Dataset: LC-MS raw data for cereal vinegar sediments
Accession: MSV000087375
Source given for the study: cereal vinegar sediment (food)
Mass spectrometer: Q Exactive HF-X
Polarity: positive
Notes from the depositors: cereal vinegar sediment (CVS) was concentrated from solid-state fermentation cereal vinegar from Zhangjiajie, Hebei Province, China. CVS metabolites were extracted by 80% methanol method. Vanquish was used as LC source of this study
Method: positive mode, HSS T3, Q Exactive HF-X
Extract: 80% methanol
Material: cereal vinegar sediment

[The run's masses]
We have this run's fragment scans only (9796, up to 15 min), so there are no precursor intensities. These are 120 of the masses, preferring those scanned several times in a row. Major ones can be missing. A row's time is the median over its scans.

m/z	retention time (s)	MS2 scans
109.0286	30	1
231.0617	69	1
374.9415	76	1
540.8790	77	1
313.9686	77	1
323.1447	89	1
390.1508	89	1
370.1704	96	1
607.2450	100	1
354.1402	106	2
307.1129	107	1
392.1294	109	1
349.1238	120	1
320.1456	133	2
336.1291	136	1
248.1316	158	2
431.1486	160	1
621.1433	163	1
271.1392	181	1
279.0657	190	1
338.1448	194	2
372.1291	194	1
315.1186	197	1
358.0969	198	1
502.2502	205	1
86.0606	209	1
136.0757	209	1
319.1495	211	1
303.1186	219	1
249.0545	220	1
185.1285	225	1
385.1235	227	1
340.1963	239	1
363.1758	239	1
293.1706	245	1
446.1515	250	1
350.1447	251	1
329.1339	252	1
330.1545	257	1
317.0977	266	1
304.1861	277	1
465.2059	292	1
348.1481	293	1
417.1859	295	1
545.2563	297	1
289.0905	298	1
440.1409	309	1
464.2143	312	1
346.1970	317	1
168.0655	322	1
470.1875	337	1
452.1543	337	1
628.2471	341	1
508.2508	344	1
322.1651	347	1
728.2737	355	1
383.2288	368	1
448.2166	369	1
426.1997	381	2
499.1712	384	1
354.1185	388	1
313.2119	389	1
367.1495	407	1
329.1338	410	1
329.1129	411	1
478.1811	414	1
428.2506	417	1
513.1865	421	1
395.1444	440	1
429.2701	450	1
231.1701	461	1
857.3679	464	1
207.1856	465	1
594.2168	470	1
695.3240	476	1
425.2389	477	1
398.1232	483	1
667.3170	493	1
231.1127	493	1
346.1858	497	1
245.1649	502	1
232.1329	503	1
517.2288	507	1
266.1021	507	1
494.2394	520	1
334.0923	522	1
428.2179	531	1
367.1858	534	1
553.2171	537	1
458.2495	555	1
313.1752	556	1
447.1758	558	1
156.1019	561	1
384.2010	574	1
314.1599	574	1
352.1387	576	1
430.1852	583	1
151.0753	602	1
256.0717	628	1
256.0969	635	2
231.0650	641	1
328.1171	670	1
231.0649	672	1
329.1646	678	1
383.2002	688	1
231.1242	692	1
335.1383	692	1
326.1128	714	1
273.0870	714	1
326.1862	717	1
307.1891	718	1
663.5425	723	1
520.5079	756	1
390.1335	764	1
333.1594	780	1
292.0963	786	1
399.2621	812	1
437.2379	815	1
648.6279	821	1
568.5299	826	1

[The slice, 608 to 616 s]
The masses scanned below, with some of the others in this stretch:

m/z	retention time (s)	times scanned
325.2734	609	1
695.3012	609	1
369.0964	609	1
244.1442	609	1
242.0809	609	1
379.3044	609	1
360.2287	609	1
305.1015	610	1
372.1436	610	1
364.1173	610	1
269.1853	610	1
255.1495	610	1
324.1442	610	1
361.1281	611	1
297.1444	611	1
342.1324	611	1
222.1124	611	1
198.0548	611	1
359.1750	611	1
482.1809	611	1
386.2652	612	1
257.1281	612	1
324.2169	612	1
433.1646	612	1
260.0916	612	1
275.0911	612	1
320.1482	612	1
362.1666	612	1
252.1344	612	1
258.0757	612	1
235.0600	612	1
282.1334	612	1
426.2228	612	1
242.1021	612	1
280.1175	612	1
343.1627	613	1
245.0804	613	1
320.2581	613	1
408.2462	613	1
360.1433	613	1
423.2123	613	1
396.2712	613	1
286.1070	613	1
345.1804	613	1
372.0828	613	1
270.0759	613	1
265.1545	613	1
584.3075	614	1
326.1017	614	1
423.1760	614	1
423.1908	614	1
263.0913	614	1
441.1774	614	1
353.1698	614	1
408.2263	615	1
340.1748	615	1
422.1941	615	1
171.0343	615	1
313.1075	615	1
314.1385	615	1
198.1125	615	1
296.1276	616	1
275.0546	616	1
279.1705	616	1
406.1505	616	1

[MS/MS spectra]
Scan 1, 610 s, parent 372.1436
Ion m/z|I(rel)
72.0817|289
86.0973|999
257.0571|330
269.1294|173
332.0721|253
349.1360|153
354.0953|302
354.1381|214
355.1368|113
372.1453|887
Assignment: Tentative composition C20H22NO6+. Another ion of the same compound would help confirm this.

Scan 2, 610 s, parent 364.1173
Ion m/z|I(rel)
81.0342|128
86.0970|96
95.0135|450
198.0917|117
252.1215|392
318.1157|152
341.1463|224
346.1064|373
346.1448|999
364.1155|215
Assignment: By mass alone: 95.0135 C5H3O2+, 86.0970 C5H12N+, 81.0342 C5H5O+.

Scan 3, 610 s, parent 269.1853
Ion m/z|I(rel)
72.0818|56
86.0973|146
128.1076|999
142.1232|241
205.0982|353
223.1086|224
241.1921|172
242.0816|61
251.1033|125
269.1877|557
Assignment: Tentative composition C14H25N2O3+.
Fragment ions:
- 72.0818 C4H10N+
- 86.0973 C5H12N+
- 128.1076 C7H14NO+
- 142.1232 C8H16NO+
- 241.1921 C13H25N2O2+ (CO lost)
- 269.1877 C14H25N2O3+ precursor

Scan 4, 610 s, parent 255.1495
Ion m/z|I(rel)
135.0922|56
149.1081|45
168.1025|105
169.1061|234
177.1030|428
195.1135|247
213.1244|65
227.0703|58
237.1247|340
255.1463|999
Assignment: Losses from the precursor: C6H6 to 177.1030. By mass alone: 149.1081 C9H13N2+, 135.0922 C8H11N2+.

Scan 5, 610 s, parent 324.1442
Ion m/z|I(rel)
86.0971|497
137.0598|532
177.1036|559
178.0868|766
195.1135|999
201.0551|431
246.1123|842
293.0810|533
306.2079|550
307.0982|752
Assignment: Losses from the precursor: C6H10O4 to 178.0868. By mass alone: 86.0971 C5H12N+.

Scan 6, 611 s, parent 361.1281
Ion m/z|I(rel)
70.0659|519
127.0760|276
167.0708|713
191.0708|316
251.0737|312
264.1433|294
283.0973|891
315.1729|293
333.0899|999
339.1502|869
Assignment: By mass alone: 127.0760 C7H11O2+, 70.0659 C4H8N+.

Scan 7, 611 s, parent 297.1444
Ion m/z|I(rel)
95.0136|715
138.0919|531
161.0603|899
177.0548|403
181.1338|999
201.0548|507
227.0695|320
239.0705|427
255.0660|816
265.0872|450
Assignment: Tentative composition C14H21N2O5+. Another ion of the same compound would help confirm this.
Fragment ions:
- 95.0136 C5H3O2+
- 138.0919 C8H12NO+
- 161.0603 C10H9O2+
- 177.0548 C10H9O3+
- 181.1338 C10H17N2O+
- 201.0548 C12H9O3+

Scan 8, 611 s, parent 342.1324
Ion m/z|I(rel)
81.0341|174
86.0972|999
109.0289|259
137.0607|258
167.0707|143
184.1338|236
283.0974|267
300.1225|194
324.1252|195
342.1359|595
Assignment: Formula candidates: C19H20NO5+ 0.82. Assuming C19H20NO5+: assigned ions: 324.1252 C19H18NO4+, 283.0974 C17H15O4+, 167.0707 C9H11O3+, 137.0607 C8H9O2+, 109.0289 C6H5O2+, 86.0972 C5H12N+, 81.0341 C5H5O+. Losses from the precursor: C2H2O to 300.1225.

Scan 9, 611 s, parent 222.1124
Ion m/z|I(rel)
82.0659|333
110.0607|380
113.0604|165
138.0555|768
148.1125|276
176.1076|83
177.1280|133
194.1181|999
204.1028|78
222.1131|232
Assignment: Ion C12H16NO3+, likely [M+H]+ of C12H15NO3; structure open.
Ranked candidates for C12H15NO3 [M+H]+:
- CCC(C)C1C(=O)OCc2ccc(C=O)n21 0.42
- Cc1ccc(C=O)n1C1C(=O)OC(C)C1C (in silico) 0.03
- other 0.55
Fragment ions:
- 82.0659 C5H8N+
- 110.0607 C6H8NO+
- 113.0604 C6H9O2+
- 138.0555 C7H8NO2+ (C5H8O lost)
- 148.1125 C10H14N+ (C2H2O3 lost)
- 176.1076 C11H14NO+ (CH2O2 lost)
- 194.1181 C11H16NO2+ (CO lost)
- 204.1028 C12H14NO2+ (H2O lost)
- 222.1131 C12H16NO3+ precursor

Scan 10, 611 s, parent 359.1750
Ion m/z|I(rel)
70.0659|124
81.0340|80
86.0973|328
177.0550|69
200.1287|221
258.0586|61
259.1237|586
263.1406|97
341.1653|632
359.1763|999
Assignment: Formula candidates: C15H27N4O4S+ 0.09. Losses from the precursor: H2O to 341.1653. By mass alone: 86.0973 C5H12N+, 81.0340 C5H5O+, 70.0659 C4H8N+.

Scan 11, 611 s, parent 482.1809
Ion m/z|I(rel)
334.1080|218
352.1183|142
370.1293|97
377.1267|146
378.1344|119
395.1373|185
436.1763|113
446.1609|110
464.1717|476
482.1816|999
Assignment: Composition C26H28NO8+; not identified further.
Fragment ions:
- 334.1080 C20H16NO4+
- 352.1183 C20H18NO5+
- 370.1293 C20H20NO6+
- 377.1267 C22H19NO5+•
- 378.1344 C22H20NO5+
- 395.1373 C22H21NO6+•
- 436.1763 C25H26NO6+ (CH2O2 lost)
- 446.1609 C26H24NO6+ (2 H2O lost)
- 464.1717 C26H26NO7+ (H2O lost)
- 482.1816 C26H28NO8+ precursor

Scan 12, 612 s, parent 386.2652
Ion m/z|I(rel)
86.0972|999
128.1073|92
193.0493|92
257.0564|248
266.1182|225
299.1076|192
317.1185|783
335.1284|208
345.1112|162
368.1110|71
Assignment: Ion C19H36N3O5+, likely [M+H]+ of C19H35N3O5; structure open. Much of the strong signal is not assigned to this ion.

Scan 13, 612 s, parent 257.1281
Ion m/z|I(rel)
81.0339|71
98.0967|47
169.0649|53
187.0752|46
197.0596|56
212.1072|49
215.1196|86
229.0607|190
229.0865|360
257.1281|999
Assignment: Likely metal adduct ion.

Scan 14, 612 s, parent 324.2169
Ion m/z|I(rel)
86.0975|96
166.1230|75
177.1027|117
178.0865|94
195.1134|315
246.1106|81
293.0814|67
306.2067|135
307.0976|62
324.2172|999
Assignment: Tentative composition C18H30NO4+. This spectrum alone may not be enough to confirm it.

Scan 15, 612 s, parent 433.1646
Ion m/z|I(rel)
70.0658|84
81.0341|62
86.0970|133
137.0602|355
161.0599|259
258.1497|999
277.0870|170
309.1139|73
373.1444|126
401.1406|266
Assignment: Losses from the precursor: CH4O to 401.1406, C2H4O2 to 373.1444. By mass alone: 86.0970 C5H12N+, 81.0341 C5H5O+, 70.0658 C4H8N+.

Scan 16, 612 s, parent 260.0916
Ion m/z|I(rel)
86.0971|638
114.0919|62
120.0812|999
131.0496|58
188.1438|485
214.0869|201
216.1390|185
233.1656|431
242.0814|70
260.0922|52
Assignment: Ion C14H14NO4+, likely [M+H]+ of C14H13NO4; structure open.

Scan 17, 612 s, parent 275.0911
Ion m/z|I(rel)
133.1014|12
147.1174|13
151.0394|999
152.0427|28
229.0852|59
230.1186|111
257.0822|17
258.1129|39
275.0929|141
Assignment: Ion C15H15O5+, likely [M+H]+ of C15H14O5; structure open.
Fragment ions:
- 151.0394 C8H7O3+
- 275.0929 C15H15O5+ precursor

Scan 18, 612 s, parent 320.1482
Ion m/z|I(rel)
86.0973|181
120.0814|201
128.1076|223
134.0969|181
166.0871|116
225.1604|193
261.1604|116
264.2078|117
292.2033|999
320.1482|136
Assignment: By mass alone: 134.0969 C9H12N+, 128.1076 C7H14NO+, 120.0814 C8H10N+, 86.0973 C5H12N+.

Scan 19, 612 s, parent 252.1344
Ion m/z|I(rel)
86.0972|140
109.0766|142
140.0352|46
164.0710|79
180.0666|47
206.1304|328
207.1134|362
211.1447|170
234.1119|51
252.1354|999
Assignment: Ion C12H18N3O3+, likely [M+H]+ of C12H17N3O3; structure open.
Fragment ions:
- 86.0972 C5H12N+
- 109.0766 C6H9N2+
- 140.0352 C6H6NO3+
- 164.0710 C9H10NO2+ (C3H8N2O lost)
- 180.0666 C9H10NO3+ (C3H8N2 lost)
- 206.1304 C11H16N3O+ (CH2O2 lost)
- 207.1134 C11H15N2O2+ (CH3NO lost)
- 252.1354 C12H18N3O3+ precursor

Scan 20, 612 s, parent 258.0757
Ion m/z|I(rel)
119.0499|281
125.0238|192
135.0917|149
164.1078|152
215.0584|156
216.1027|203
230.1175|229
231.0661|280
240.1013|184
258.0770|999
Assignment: Tentative composition C14H12NO4+.
Fragment ions:
- 119.0499 C8H7O+
- 125.0238 C6H5O3+
- 215.0584 C12H9NO3+•
- 231.0661 C13H11O4+ (HCN lost)
- 258.0770 C14H12NO4+ precursor

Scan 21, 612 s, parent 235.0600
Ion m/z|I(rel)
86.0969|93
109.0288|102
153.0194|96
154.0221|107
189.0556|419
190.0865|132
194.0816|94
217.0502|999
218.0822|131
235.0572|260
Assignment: Ion C12H11O5+, likely [M+H]+ of C12H10O5; structure open.
Fragment ions:
- 109.0288 C6H5O2+
- 153.0194 C7H5O4+ (C5H6O lost)
- 189.0556 C11H9O3+ (CH2O2 lost)
- 217.0502 C12H9O4+ (H2O lost)

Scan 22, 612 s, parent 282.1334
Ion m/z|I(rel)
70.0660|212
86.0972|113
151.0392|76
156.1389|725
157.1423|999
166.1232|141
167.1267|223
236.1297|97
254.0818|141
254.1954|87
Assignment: Tentative composition C14H20NO5+.

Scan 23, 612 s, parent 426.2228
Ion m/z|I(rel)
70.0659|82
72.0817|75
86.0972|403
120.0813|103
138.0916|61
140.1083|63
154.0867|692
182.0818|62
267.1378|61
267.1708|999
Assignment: Formula candidates: C20H32N3O7+ 0.38. By mass alone: 154.0867 C8H12NO2+, 140.1083 C8H14NO+, 120.0813 C8H10N+, 86.0972 C5H12N+, 72.0817 C4H10N+, 70.0659 C4H8N+.

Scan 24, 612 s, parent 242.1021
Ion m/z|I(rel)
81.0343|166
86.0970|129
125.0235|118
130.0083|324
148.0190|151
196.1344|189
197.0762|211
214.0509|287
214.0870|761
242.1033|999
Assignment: Tentative composition C11H16NO5+. Another ion of the same compound would help confirm this.

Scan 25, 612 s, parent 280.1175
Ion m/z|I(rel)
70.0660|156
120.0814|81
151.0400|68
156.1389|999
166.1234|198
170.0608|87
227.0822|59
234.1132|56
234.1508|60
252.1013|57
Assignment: Ion C14H18NO5+, likely [M+H]+ of C14H17NO5; structure open.

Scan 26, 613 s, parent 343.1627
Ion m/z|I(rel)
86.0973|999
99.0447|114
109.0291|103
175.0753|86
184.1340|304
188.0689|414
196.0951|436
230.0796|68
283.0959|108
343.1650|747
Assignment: Formula candidates: C17H24N2NaO4+ 0.08. By mass alone: 109.0291 C6H5O2+, 99.0447 C5H7O2+, 86.0973 C5H12N+.

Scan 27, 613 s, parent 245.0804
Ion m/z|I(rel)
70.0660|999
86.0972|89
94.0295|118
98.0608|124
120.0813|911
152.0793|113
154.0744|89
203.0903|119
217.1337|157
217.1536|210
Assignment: By mass alone: 98.0608 C5H8NO+, 94.0295 C5H4NO+, 86.0972 C5H12N+, 70.0660 C4H8N+.

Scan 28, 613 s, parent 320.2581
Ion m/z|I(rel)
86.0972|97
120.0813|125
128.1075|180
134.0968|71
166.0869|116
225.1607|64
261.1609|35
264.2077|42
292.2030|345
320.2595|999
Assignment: Ion C20H34NO2+, likely [M+H]+ of C20H33NO2; structure open.
Fragment ions:
- 86.0972 C5H12N+
- 120.0813 C8H10N+
- 128.1075 C7H14NO+
- 134.0968 C9H12N+
- 166.0869 C9H12NO2+
- 320.2595 C20H34NO2+ precursor

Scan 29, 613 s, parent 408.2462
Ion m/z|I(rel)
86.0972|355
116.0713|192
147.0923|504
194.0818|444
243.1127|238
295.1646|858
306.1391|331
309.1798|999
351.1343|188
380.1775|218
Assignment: Elutes with scan 12, and the two masses fit one molecule, C19H35N3O5, as [M+H]+ there and [M+Na]+ here. That would make the ion C19H35N3NaO5+.
Fragment ions:
- 86.0972 C5H12N+
- 116.0713 C5H10NO2+
- 147.0923 C9H11N2+
- 194.0818 C10H12NO3+
- 295.1646 C13H24N2NaO4+
- 309.1798 C14H26N2NaO4+ (C5H9NO lost)

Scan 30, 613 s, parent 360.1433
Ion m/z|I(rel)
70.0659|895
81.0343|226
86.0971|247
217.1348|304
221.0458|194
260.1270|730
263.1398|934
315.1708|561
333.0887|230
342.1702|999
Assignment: By mass alone: 86.0971 C5H12N+, 81.0343 C5H5O+, 70.0659 C4H8N+.

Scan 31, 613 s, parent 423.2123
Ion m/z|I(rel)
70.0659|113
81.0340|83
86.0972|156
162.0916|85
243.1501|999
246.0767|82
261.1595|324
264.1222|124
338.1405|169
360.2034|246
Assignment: Tentative composition C21H31N2O7+. Another ion of the same compound would help confirm this.
Fragment ions:
- 70.0659 C4H8N+
- 81.0340 C5H5O+
- 86.0972 C5H12N+
- 162.0916 C10H12NO+
- 243.1501 C15H19N2O+
- 246.0767 C13H12NO4+
- 338.1405 C20H20NO4+

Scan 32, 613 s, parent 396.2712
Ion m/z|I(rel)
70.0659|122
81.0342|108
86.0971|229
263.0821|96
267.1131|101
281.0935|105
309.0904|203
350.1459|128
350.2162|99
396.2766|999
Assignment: By mass alone: 86.0971 C5H12N+, 81.0342 C5H5O+, 70.0659 C4H8N+.

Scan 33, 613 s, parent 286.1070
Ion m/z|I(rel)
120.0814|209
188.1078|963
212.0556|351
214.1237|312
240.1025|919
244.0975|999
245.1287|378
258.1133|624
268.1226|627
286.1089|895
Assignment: Tentative composition C16H16NO4+.
Fragment ions:
- 120.0814 C8H10N+
- 188.1078 C12H14NO+ (C4H2O3 lost)
- 214.1237 C14H16NO+ (C2O3 lost)
- 240.1025 C15H14NO2+ (CH2O2 lost)
- 244.0975 C14H14NO3+ (C2H2O lost)
- 258.1133 C15H16NO3+ (CO lost)
- 286.1089 C16H16NO4+ precursor

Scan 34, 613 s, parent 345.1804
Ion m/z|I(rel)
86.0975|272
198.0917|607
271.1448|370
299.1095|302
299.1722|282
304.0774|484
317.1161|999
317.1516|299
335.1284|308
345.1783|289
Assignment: Tentative composition C19H25N2O4+. This spectrum alone may not be enough to confirm it.

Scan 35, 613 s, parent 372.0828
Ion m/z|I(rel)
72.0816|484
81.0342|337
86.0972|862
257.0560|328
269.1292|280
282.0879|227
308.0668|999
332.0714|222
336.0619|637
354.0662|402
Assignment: Tentative composition C17H14N3O7+.

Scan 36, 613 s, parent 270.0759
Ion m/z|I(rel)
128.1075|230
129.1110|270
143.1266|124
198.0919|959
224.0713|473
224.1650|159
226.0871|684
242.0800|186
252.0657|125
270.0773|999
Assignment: Composition C15H12NO4+; not identified further.
Fragment ions:
- 198.0919 C13H12NO+ (C2O3 lost)
- 224.0713 C14H10NO2+ (CH2O2 lost)
- 226.0871 C14H12NO2+ (CO2 lost)
- 252.0657 C15H10NO3+ (H2O lost)
- 270.0773 C15H12NO4+ precursor

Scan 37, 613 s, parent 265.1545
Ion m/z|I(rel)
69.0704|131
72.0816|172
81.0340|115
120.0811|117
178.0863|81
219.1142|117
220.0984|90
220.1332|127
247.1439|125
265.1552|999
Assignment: Composition C14H21N2O3+; not identified further.
Fragment ions:
- 69.0704 C5H9+
- 72.0816 C4H10N+
- 81.0340 C5H5O+
- 120.0811 C8H10N+
- 178.0863 C10H12NO2+ (C4H9NO lost)
- 219.1142 C12H15N2O2+ (C2H6O lost)
- 220.0984 C12H14NO3+ (C2H7N lost)
- 265.1552 C14H21N2O3+ precursor

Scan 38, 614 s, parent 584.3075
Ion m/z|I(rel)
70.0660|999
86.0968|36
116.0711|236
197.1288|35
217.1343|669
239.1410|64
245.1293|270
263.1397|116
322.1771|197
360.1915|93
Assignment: Ion C30H42N5O7+, likely [M+H]+ of C30H41N5O7; structure open. Class: Polypeptides.
Ranked candidates for C30H41N5O7 [M+H]+:
- CCC(C)C(NC(=O)C1CCC(=O)N1)C(=O)N1CCCC1C(=O)NC(Cc1ccccc1)C(=O)N1CCCC1C(=O)O (in silico) 0.12
- other 0.88
Fragment ions:
- 70.0660 C4H8N+
- 116.0711 C5H10NO2+
- 217.1343 C13H17N2O+
- 239.1410 C12H19N2O3+
- 245.1293 C14H17N2O2+
- 263.1397 C14H19N2O3+
- 322.1771 C16H24N3O4+

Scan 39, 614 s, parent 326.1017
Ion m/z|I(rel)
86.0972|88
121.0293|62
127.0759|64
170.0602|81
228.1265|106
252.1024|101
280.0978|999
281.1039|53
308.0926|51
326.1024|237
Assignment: Ion C18H16NO5+, likely [M+H]+ of C18H15NO5; structure open.
Fragment ions:
- 121.0293 C7H5O2+
- 170.0602 C11H8NO+
- 252.1024 C16H14NO2+ (C2H2O3 lost)
- 280.0978 C17H14NO3+ (CH2O2 lost)
- 308.0926 C18H14NO4+ (H2O lost)
- 326.1024 C18H16NO5+ precursor

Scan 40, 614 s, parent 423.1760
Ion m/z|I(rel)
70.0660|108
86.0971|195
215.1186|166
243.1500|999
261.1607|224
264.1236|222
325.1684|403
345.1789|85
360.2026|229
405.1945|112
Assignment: By mass alone: 86.0971 C5H12N+, 70.0660 C4H8N+.

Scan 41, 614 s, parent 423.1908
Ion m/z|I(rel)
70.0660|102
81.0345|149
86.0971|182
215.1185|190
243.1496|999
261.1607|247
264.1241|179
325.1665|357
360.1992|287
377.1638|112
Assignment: By mass alone: 86.0971 C5H12N+, 81.0345 C5H5O+, 70.0660 C4H8N+.

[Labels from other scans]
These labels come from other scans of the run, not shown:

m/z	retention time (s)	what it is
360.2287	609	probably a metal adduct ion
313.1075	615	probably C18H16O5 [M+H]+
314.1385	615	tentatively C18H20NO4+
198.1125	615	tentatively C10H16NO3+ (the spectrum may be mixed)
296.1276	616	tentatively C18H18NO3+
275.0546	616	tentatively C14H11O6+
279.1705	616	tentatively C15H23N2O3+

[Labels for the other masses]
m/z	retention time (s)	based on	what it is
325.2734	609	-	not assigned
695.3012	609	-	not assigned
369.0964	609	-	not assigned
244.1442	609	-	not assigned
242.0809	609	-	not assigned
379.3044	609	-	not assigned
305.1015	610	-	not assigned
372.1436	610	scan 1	tentatively C20H22NO6+
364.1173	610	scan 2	not assigned
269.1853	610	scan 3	tentatively C14H25N2O3+
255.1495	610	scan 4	not assigned
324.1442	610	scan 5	not assigned
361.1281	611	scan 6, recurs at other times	not assigned (perhaps background, or a peak's tail)
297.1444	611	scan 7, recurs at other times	tentatively C14H21N2O5+ (perhaps background, or a peak's tail)
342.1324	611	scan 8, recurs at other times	not assigned (perhaps background, or a peak's tail)
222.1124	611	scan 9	probably C12H15NO3 [M+H]+
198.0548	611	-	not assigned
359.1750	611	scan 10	not assigned
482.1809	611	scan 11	C26H28NO8+
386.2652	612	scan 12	probably C19H35N3O5 [M+H]+ (the spectrum may be mixed)
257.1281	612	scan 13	probably a metal adduct ion
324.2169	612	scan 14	tentatively C18H30NO4+
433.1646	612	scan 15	not assigned
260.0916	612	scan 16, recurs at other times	probably C14H13NO4 [M+H]+ (perhaps background, or a peak's tail)
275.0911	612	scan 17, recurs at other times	probably C15H14O5 [M+H]+ (perhaps background, or a peak's tail)
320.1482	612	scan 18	not assigned
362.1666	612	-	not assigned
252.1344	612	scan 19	probably C12H17N3O3 [M+H]+
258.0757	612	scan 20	tentatively C14H12NO4+
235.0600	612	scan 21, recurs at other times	probably C12H10O5 [M+H]+ (perhaps background, or a peak's tail)
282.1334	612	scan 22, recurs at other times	tentatively C14H20NO5+ (perhaps background, or a peak's tail)
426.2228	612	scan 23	not assigned
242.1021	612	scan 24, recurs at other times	tentatively C11H16NO5+ (perhaps background, or a peak's tail)
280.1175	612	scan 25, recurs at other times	probably C14H17NO5 [M+H]+ (perhaps background, or a peak's tail)
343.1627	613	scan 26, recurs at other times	not assigned (perhaps background, or a peak's tail)
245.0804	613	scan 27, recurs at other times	not assigned (perhaps background, or a peak's tail)
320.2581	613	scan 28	probably C20H33NO2 [M+H]+
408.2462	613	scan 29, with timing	probably [M+Na]+ of the molecule that gives 386.2652 (C19H35N3O5)
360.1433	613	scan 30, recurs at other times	not assigned (perhaps background, or a peak's tail)
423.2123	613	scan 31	tentatively C21H31N2O7+
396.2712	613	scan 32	not assigned
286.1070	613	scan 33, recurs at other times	tentatively C16H16NO4+ (perhaps background, or a peak's tail)
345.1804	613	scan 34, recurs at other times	tentatively C19H25N2O4+ (perhaps background, or a peak's tail)
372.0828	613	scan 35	tentatively C17H14N3O7+
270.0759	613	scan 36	C15H12NO4+
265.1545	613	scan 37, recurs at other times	C14H21N2O3+ (perhaps background, or a peak's tail)
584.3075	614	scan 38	probably C30H41N5O7 [M+H]+
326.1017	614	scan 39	probably C18H15NO5 [M+H]+
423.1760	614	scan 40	not assigned
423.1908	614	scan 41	not assigned
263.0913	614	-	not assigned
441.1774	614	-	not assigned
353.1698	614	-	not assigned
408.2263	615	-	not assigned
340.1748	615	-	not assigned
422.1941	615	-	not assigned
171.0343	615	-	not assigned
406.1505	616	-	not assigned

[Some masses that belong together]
- At 612 s, 2 masses probably come from one molecule, C19H35N3O5: 386.2652 [M+H]+ and 408.2462 [M+Na]+.